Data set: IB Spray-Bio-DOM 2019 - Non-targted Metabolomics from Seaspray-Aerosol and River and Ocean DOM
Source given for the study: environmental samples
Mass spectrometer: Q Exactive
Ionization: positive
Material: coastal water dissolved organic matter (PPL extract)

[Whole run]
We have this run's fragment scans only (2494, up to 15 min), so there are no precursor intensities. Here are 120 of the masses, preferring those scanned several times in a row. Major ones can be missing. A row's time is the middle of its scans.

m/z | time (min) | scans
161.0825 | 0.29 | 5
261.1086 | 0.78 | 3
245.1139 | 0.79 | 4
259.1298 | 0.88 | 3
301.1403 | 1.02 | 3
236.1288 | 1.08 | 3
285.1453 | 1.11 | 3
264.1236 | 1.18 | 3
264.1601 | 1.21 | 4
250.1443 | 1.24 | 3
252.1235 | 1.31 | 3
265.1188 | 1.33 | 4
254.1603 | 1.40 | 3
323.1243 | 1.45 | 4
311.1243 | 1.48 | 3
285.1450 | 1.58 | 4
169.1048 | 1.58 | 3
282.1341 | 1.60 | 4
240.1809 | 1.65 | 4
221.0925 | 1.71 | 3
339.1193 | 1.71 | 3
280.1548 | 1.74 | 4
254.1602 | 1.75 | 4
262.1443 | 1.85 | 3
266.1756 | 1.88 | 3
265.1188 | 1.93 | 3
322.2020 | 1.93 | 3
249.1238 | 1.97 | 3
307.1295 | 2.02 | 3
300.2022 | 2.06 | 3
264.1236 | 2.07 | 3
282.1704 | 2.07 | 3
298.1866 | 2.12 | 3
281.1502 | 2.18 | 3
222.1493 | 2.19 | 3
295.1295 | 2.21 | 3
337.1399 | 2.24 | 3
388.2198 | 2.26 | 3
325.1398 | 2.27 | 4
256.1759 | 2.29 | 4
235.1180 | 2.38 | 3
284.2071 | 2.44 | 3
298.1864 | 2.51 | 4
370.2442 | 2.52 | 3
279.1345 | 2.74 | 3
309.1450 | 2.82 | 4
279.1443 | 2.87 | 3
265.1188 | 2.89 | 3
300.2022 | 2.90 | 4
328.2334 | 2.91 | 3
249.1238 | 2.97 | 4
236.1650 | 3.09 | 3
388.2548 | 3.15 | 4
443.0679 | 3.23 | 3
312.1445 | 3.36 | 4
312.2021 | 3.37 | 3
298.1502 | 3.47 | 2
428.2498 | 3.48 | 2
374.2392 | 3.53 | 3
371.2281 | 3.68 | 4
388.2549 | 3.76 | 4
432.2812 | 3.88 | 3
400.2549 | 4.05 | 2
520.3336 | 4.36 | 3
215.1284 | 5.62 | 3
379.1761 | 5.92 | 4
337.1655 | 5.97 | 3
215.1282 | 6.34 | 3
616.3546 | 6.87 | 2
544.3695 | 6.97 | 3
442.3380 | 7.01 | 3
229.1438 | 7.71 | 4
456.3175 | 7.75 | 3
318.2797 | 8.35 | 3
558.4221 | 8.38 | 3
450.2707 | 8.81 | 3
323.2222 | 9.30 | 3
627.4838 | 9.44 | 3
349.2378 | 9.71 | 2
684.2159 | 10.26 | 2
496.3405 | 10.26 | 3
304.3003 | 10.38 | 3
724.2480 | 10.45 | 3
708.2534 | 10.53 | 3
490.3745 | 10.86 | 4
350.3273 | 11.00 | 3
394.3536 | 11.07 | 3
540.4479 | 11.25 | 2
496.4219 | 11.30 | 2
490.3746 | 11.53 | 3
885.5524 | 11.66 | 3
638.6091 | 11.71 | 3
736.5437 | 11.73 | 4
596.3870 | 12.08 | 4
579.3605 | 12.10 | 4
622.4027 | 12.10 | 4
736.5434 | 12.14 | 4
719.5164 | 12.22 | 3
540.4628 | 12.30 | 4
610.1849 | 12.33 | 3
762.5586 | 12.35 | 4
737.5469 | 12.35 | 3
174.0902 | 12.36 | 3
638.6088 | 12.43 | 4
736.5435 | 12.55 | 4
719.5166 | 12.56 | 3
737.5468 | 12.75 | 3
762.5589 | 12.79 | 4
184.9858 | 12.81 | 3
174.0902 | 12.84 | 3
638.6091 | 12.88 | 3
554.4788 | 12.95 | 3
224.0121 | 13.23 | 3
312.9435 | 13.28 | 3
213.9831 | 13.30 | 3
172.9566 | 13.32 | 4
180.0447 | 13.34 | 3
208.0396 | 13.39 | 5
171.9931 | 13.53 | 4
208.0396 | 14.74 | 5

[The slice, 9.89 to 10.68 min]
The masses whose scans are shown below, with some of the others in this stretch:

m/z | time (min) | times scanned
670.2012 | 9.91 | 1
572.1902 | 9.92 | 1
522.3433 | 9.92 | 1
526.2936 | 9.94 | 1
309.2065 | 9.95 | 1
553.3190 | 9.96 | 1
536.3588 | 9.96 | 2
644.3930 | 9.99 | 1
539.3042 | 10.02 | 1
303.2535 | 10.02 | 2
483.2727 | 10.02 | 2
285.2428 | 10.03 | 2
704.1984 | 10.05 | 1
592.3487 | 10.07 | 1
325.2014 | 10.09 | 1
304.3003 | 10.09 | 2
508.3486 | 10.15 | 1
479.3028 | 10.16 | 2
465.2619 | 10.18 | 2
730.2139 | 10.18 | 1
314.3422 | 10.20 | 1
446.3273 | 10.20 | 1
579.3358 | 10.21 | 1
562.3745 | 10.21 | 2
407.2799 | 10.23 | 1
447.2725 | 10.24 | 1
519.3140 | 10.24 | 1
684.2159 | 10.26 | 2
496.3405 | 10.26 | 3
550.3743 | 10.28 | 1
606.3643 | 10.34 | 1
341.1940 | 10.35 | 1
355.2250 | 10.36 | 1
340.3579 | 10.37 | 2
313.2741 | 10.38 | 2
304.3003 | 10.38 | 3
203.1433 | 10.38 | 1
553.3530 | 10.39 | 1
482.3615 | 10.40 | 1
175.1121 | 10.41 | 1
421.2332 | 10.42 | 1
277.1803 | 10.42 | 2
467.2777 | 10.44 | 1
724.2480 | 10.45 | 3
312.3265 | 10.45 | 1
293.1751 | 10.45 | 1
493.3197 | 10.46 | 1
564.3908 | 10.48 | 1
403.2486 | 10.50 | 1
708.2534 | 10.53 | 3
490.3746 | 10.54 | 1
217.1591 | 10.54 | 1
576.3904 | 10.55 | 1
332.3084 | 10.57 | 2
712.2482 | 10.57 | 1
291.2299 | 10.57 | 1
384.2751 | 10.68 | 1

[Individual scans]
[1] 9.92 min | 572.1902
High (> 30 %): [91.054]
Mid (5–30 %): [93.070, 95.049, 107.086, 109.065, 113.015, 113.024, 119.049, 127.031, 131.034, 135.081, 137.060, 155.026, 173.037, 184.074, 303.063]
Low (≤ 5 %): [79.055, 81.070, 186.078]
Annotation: Tentative formulas, best first: C25H35NO12P+, score 0.33. Low-mass fragments fit 137.060 C8H9O2+, 135.081 C9H11O+, 131.034 C5H7O4+, 113.024 C5H5O3+, 109.065 C7H9O+, 107.086 C8H11+, 95.049 C6H7O+, 93.070 C7H9+, 91.054 C7H7+. Commonly read as 91.054 (benzyl or tropylium), though other structures fit.

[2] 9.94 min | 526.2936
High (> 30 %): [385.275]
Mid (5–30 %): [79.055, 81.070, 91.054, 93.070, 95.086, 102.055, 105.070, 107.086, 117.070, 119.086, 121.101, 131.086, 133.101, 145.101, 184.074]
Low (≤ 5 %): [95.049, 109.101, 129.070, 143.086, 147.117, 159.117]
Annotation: The ion is C27H45NO7P+. Likely class: Glycerophospholipids.
Assigned peaks:
  385.275: C25H37O3+
  184.074: C5H15NO4P+
  159.117: C12H15+
  145.101: C11H13+
  143.086: C11H11+
  131.086: C10H11+
  121.101: C9H13+
  119.086: C9H11+
  117.070: C9H9+
  107.086: C8H11+
  105.070: C8H9+
  102.055: C4H8NO2+
  95.086: C7H11+
  93.070: C7H9+
  91.054: C7H7+
  81.070: C6H9+
  79.055: C6H7+

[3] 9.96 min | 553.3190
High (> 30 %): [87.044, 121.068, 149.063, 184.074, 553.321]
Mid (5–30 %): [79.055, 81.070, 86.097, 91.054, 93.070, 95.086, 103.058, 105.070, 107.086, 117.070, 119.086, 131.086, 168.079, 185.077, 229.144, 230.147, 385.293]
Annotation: Low-mass fragments fit 131.086 C10H11+, 119.086 C9H11+, 117.070 C9H9+, 107.086 C8H11+, 105.070 C8H9+, 95.086 C7H11+, 93.070 C7H9+, 91.054 C7H7+, 87.044 C4H7O2+, 86.097 C5H12N+, 81.070 C6H9+, 79.055 C6H7+. Commonly read as 91.054 (benzyl or tropylium), though other structures fit.

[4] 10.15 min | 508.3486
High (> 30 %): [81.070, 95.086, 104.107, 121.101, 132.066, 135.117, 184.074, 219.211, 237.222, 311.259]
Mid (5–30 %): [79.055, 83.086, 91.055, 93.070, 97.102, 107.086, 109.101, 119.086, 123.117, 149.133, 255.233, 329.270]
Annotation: Tentative formulas, best first: C25H50NO9+, score 0.83. If C25H50NO9+: assigned ions: 329.270 C19H37O4+, 311.259 C19H35O3+, 255.233 C16H31O2+, 237.222 C16H29O+, 219.211 C16H27+, 149.133 C11H17+, 135.117 C10H15+, 123.117 C9H15+, 121.101 C9H13+, 119.086 C9H11+, 109.101 C8H13+, 107.086 C8H11+, 97.102 C7H13+, 95.086 C7H11+, 93.070 C7H9+, 91.055 C7H7+, 83.086 C6H11+, 81.070 C6H9+, 79.055 C6H7+.

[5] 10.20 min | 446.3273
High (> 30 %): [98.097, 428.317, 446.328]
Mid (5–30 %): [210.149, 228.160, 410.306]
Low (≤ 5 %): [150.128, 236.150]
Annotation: The ion is C27H44NO4+.
Assigned peaks:
  446.328: precursor
  428.317: C27H42NO3+
  410.306: C27H40NO2+
  228.160: C12H22NO3+
  210.149: C12H20NO2+
  98.097: C6H12N+

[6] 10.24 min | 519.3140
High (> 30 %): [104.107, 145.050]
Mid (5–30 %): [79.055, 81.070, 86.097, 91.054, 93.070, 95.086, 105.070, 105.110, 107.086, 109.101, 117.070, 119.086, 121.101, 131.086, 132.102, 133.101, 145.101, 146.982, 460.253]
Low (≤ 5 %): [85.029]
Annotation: Best ion formula, uncertain: C24H48NaO10+. The call may need more than this one scan.
Assigned peaks:
  145.101: C11H13+
  145.050: C6H9O4+
  131.086: C10H11+
  121.101: C9H13+
  119.086: C9H11+
  117.070: C9H9+
  109.101: C8H13+
  107.086: C8H11+
  105.070: C8H9+
  95.086: C7H11+
  93.070: C7H9+
  91.054: C7H7+
  85.029: C4H5O2+
  81.070: C6H9+
  79.055: C6H7+
Possible structures for C24H48O10 [M+Na]+ (probability):
  CCCCCCCOCCOCCOCCOCCOCCOCCOCCOCCC(=O)O: 0.28
  CC(O)COC(C)COC(C)COC(C)COC(C)COC(C)COC(C)COCCC(=O)O: 0.03
  none of these: 0.69

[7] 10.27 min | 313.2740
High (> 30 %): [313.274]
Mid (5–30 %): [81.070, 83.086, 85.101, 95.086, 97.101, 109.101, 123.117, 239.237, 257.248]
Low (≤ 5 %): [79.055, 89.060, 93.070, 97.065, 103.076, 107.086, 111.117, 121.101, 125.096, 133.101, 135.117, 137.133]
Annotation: The ion is C19H37O3+.
Assigned peaks:
  313.274: precursor
  257.248: C16H33O2+
  239.237: C16H31O+
  137.133: C10H17+
  135.117: C10H15+
  125.096: C8H13O+
  123.117: C9H15+
  121.101: C9H13+
  111.117: C8H15+
  109.101: C8H13+
  107.086: C8H11+
  103.076: C5H11O2+
  97.101: C7H13+
  97.065: C6H9O+
  95.086: C7H11+
  93.070: C7H9+
  85.101: C6H13+
  83.086: C6H11+
  81.070: C6H9+
  79.055: C6H7+

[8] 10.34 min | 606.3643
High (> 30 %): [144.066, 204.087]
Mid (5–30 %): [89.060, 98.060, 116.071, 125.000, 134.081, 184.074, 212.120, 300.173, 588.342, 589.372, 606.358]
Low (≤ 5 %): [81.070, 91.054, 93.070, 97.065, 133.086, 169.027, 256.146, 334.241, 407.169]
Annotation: Low-mass fragments fit 144.066 C6H10NO3+, 134.081 C5H12NO3+, 116.071 C5H10NO2+, 98.060 C5H8NO+, 89.060 C4H9O2+.

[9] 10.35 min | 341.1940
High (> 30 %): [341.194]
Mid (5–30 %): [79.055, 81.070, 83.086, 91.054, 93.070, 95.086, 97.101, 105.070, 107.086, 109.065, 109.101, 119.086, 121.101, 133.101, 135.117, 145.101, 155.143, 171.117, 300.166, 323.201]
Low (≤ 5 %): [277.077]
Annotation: Best ion formula, uncertain: C16H30NaO6+. This ion alone may not settle the call.
Assigned peaks:
  341.194: precursor
  171.117: C13H15+
  155.143: C10H19O+
  145.101: C11H13+
  135.117: C10H15+
  121.101: C9H13+
  119.086: C9H11+
  109.101: C8H13+
  109.065: C7H9O+
  107.086: C8H11+
  105.070: C8H9+
  97.101: C7H13+
  95.086: C7H11+
  93.070: C7H9+
  91.054: C7H7+
  83.086: C6H11+
  81.070: C6H9+
  79.055: C6H7+

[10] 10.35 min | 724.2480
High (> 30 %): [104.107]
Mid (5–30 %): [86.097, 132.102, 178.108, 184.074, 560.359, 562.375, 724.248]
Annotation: Low-mass fragments fit 132.102 C6H14NO2+, 104.107 C5H14NO+, 86.097 C5H12N+. Commonly read as 104.107 (choline), though other structures fit.

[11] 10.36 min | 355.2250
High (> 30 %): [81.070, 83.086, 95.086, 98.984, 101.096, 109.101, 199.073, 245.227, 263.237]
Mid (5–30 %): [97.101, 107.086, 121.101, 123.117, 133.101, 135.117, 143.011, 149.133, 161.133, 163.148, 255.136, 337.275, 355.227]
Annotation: C16H36O6P+; most likely C16H35O6P as [M+H]+. No structure assigned. This scan alone may not settle the call.
Assigned peaks:
  355.227: precursor
  255.136: C10H24O5P+
  199.073: C6H16O5P+
  163.148: C12H19+
  161.133: C12H17+
  149.133: C11H17+
  143.011: C2H8O5P+
  135.117: C10H15+
  123.117: C9H15+
  121.101: C9H13+
  109.101: C8H13+
  107.086: C8H11+
  101.096: C6H13O+
  98.984: H4O4P+
  97.101: C7H13+
  95.086: C7H11+
  83.086: C6H11+
  81.070: C6H9+
Possible structures for C16H35O6P [M+H]+ (probability):
  CCCCOCCOP(=O)(OCCCC)OCCOCCCC (in silico): 0.17
  none of these: 0.83

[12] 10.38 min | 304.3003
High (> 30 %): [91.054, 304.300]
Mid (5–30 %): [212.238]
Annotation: Benzododecinium, CCCCCCCCCCCC[N+](C)(C)Cc1ccccc1 or a close isomer (C21H38N, [M]+).
Assigned peaks:
  304.300: precursor
  212.238: C14H30N+
  91.054: C7H7+

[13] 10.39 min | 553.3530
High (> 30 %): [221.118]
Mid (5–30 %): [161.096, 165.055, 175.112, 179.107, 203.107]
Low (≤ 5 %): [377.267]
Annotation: Best ion formula, uncertain: C34H49O6+. This scan alone may not settle the call.
Assigned peaks:
  221.118: C13H17O3+
  203.107: C13H15O2+
  179.107: C11H15O2+
  175.112: C12H15O+
  165.055: C9H9O3+
  161.096: C11H13O+

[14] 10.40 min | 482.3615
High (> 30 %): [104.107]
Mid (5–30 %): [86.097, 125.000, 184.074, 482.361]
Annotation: Likely the lipid LPC O-16:0 (C24H52NO6P, [M+H]+).
Assigned peaks:
  482.361: precursor
  184.074: C5H15NO4P+
  125.000: C2H6O4P+
  104.107: C5H14NO+
  86.097: C5H12N+

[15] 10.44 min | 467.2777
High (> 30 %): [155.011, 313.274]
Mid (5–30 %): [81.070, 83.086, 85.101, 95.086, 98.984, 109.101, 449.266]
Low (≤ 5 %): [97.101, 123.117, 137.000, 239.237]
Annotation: Best ion formula, uncertain: C22H44O8P+.
Assigned peaks:
  449.266: C22H42O7P+
  313.274: C19H37O3+
  239.237: C16H31O+
  155.011: C3H8O5P+
  123.117: C9H15+
  109.101: C8H13+
  98.984: H4O4P+
  97.101: C7H13+
  95.086: C7H11+
  85.101: C6H13+
  83.086: C6H11+
  81.070: C6H9+

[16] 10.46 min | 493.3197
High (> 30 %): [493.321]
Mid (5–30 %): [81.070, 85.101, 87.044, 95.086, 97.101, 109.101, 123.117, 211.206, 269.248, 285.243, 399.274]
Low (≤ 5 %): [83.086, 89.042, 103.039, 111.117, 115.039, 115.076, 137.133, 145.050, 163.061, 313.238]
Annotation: Tentative formulas, best first: C25H49O7S+, score 0.72. If right, neutral C25H48O7S, [M+H]+. If C25H49O7S+: assigned ions: 399.274 C22H39O6+, 313.238 C18H33O4+, 285.243 C17H33O3+, 269.248 C17H33O2+, 211.206 C14H27O+, 163.061 C6H11O5+, 145.050 C6H9O4+, 137.133 C10H17+, 123.117 C9H15+, 115.076 C6H11O2+, 115.039 C5H7O3+, 111.117 C8H15+, 109.101 C8H13+, 103.039 C4H7O3+, 97.101 C7H13+, 95.086 C7H11+, 89.042 C4H9S+, 87.044 C4H7O2+, 85.101 C6H13+, 83.086 C6H11+, 81.070 C6H9+.

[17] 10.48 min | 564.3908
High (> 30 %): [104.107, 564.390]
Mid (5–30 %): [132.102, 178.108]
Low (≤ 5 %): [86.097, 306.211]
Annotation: Tentative formulas, best first: C32H54NO7+, score 0.79. Low-mass fragments fit 132.102 C6H14NO2+, 104.107 C5H14NO+. Commonly read as 104.107 (choline), though other structures fit.

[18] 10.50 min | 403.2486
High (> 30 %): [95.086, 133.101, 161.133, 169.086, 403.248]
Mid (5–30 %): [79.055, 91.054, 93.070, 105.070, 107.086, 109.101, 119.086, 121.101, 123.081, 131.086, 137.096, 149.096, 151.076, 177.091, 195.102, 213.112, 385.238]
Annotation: The ion is C24H35O5+.
Assigned peaks:
  403.248: precursor
  385.238: C24H33O4+
  213.112: C11H17O4+
  195.102: C11H15O3+
  177.091: C11H13O2+
  169.086: C9H13O3+
  161.133: C12H17+
  151.076: C9H11O2+
  149.096: C10H13O+
  137.096: C9H13O+
  131.086: C10H11+
  123.081: C8H11O+
  121.101: C9H13+
  119.086: C9H11+
  109.101: C8H13+
  107.086: C8H11+
  105.070: C8H9+
  95.086: C7H11+
  93.070: C7H9+
  91.054: C7H7+
  79.055: C6H7+

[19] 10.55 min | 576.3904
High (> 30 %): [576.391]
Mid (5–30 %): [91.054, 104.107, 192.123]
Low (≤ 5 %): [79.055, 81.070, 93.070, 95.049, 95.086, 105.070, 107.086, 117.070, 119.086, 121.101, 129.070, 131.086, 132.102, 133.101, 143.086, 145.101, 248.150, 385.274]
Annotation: The ion is C33H54NO7+.
Assigned peaks:
  576.391: precursor
  385.274: C25H37O3+
  248.150: C11H22NO5+
  192.123: C8H18NO4+
  145.101: C11H13+
  143.086: C11H11+
  132.102: C6H14NO2+
  131.086: C10H11+
  129.070: C10H9+
  121.101: C9H13+
  119.086: C9H11+
  117.070: C9H9+
  107.086: C8H11+
  105.070: C8H9+
  104.107: C5H14NO+
  95.086: C7H11+
  95.049: C6H7O+
  93.070: C7H9+
  91.054: C7H7+
  81.070: C6H9+
  79.055: C6H7+

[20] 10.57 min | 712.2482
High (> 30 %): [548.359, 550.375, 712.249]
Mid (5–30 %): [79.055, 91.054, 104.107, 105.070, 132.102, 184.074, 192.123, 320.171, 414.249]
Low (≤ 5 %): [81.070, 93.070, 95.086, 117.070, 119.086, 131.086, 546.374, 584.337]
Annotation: Low-mass fragments fit 132.102 C6H14NO2+, 105.070 C8H9+, 104.107 C5H14NO+, 91.054 C7H7+, 79.055 C6H7+.

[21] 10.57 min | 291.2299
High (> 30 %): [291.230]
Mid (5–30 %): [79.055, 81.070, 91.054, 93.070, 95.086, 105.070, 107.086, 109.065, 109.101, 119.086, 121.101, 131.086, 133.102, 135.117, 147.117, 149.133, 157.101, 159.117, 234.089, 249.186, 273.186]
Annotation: Best ion formula, uncertain: C17H32NaO2+.
Assigned peaks:
  291.230: precursor
  149.133: C11H17+
  147.117: C11H15+
  135.117: C10H15+
  121.101: C9H13+
  119.086: C9H11+
  109.101: C8H13+
  109.065: C7H9O+
  107.086: C8H11+
  105.070: C8H9+
  95.086: C7H11+
  93.070: C7H9+
  91.054: C7H7+
  81.070: C6H9+
  79.055: C6H7+

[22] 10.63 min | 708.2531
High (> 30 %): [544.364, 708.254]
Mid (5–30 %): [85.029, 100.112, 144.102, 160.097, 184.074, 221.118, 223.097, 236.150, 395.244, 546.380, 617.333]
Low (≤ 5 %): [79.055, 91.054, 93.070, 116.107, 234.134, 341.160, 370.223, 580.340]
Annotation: Low-mass fragments fit 160.097 C7H14NO3+, 144.102 C7H14NO2+, 100.112 C6H14N+, 85.029 C4H5O2+.

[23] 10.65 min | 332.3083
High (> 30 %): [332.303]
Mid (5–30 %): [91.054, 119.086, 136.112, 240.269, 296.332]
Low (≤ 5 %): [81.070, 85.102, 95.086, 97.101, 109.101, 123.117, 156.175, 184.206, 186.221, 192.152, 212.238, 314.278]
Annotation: Neutral losses: HCl to 296.332. Low-mass fragments fit 156.175 C10H22N+, 136.112 C9H14N+, 123.117 C9H15+, 119.086 C9H11+, 95.086 C7H11+, 91.054 C7H7+, 85.102 C6H13+, 81.070 C6H9+. Commonly read as 91.054 (benzyl or tropylium), though other structures fit.

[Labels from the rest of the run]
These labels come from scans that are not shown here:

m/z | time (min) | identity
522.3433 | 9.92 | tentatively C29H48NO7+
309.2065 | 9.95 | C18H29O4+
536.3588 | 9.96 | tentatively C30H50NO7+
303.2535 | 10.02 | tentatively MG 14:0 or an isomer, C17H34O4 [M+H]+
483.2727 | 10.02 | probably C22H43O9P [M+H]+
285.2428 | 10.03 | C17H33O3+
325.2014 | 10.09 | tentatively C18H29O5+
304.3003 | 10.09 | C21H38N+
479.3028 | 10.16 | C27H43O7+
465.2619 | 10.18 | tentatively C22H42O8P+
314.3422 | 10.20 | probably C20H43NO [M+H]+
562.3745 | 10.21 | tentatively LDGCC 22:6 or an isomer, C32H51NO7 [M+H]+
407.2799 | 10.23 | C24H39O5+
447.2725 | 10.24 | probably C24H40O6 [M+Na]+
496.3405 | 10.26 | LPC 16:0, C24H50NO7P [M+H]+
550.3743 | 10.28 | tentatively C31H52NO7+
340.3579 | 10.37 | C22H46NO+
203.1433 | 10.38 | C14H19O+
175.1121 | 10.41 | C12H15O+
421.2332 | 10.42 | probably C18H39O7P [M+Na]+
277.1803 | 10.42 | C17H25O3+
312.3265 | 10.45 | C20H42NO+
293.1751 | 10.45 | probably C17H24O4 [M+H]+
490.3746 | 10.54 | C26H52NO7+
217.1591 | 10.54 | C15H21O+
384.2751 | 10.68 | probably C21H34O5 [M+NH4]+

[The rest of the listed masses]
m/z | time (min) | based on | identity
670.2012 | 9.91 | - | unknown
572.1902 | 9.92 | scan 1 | unknown
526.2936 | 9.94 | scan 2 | C27H45NO7P+
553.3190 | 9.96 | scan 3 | unknown
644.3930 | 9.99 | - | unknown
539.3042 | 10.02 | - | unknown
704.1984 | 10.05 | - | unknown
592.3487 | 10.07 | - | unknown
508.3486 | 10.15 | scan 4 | unknown
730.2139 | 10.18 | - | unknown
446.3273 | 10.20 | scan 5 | C27H44NO4+
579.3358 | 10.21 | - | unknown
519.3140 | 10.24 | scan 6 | tentatively C24H48NaO10+
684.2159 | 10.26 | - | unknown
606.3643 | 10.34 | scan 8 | unknown
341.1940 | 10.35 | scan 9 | tentatively C16H30NaO6+
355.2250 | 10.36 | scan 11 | probably C16H35O6P [M+H]+
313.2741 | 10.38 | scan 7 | C19H37O3+
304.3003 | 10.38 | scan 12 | Benzododecinium or an isomer, C21H38N [M]+, usually a lab contaminant
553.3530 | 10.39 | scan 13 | tentatively C34H49O6+
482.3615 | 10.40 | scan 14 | likely LPC O-16:0, C24H52NO6P [M+H]+
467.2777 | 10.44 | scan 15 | tentatively C22H44O8P+
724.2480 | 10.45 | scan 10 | unknown
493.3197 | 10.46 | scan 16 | unknown
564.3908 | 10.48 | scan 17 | unknown
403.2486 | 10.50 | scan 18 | C24H35O5+
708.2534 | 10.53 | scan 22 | unknown
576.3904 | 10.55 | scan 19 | C33H54NO7+
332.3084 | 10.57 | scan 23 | unknown
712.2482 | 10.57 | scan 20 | unknown
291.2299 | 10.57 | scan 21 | tentatively C17H32NaO2+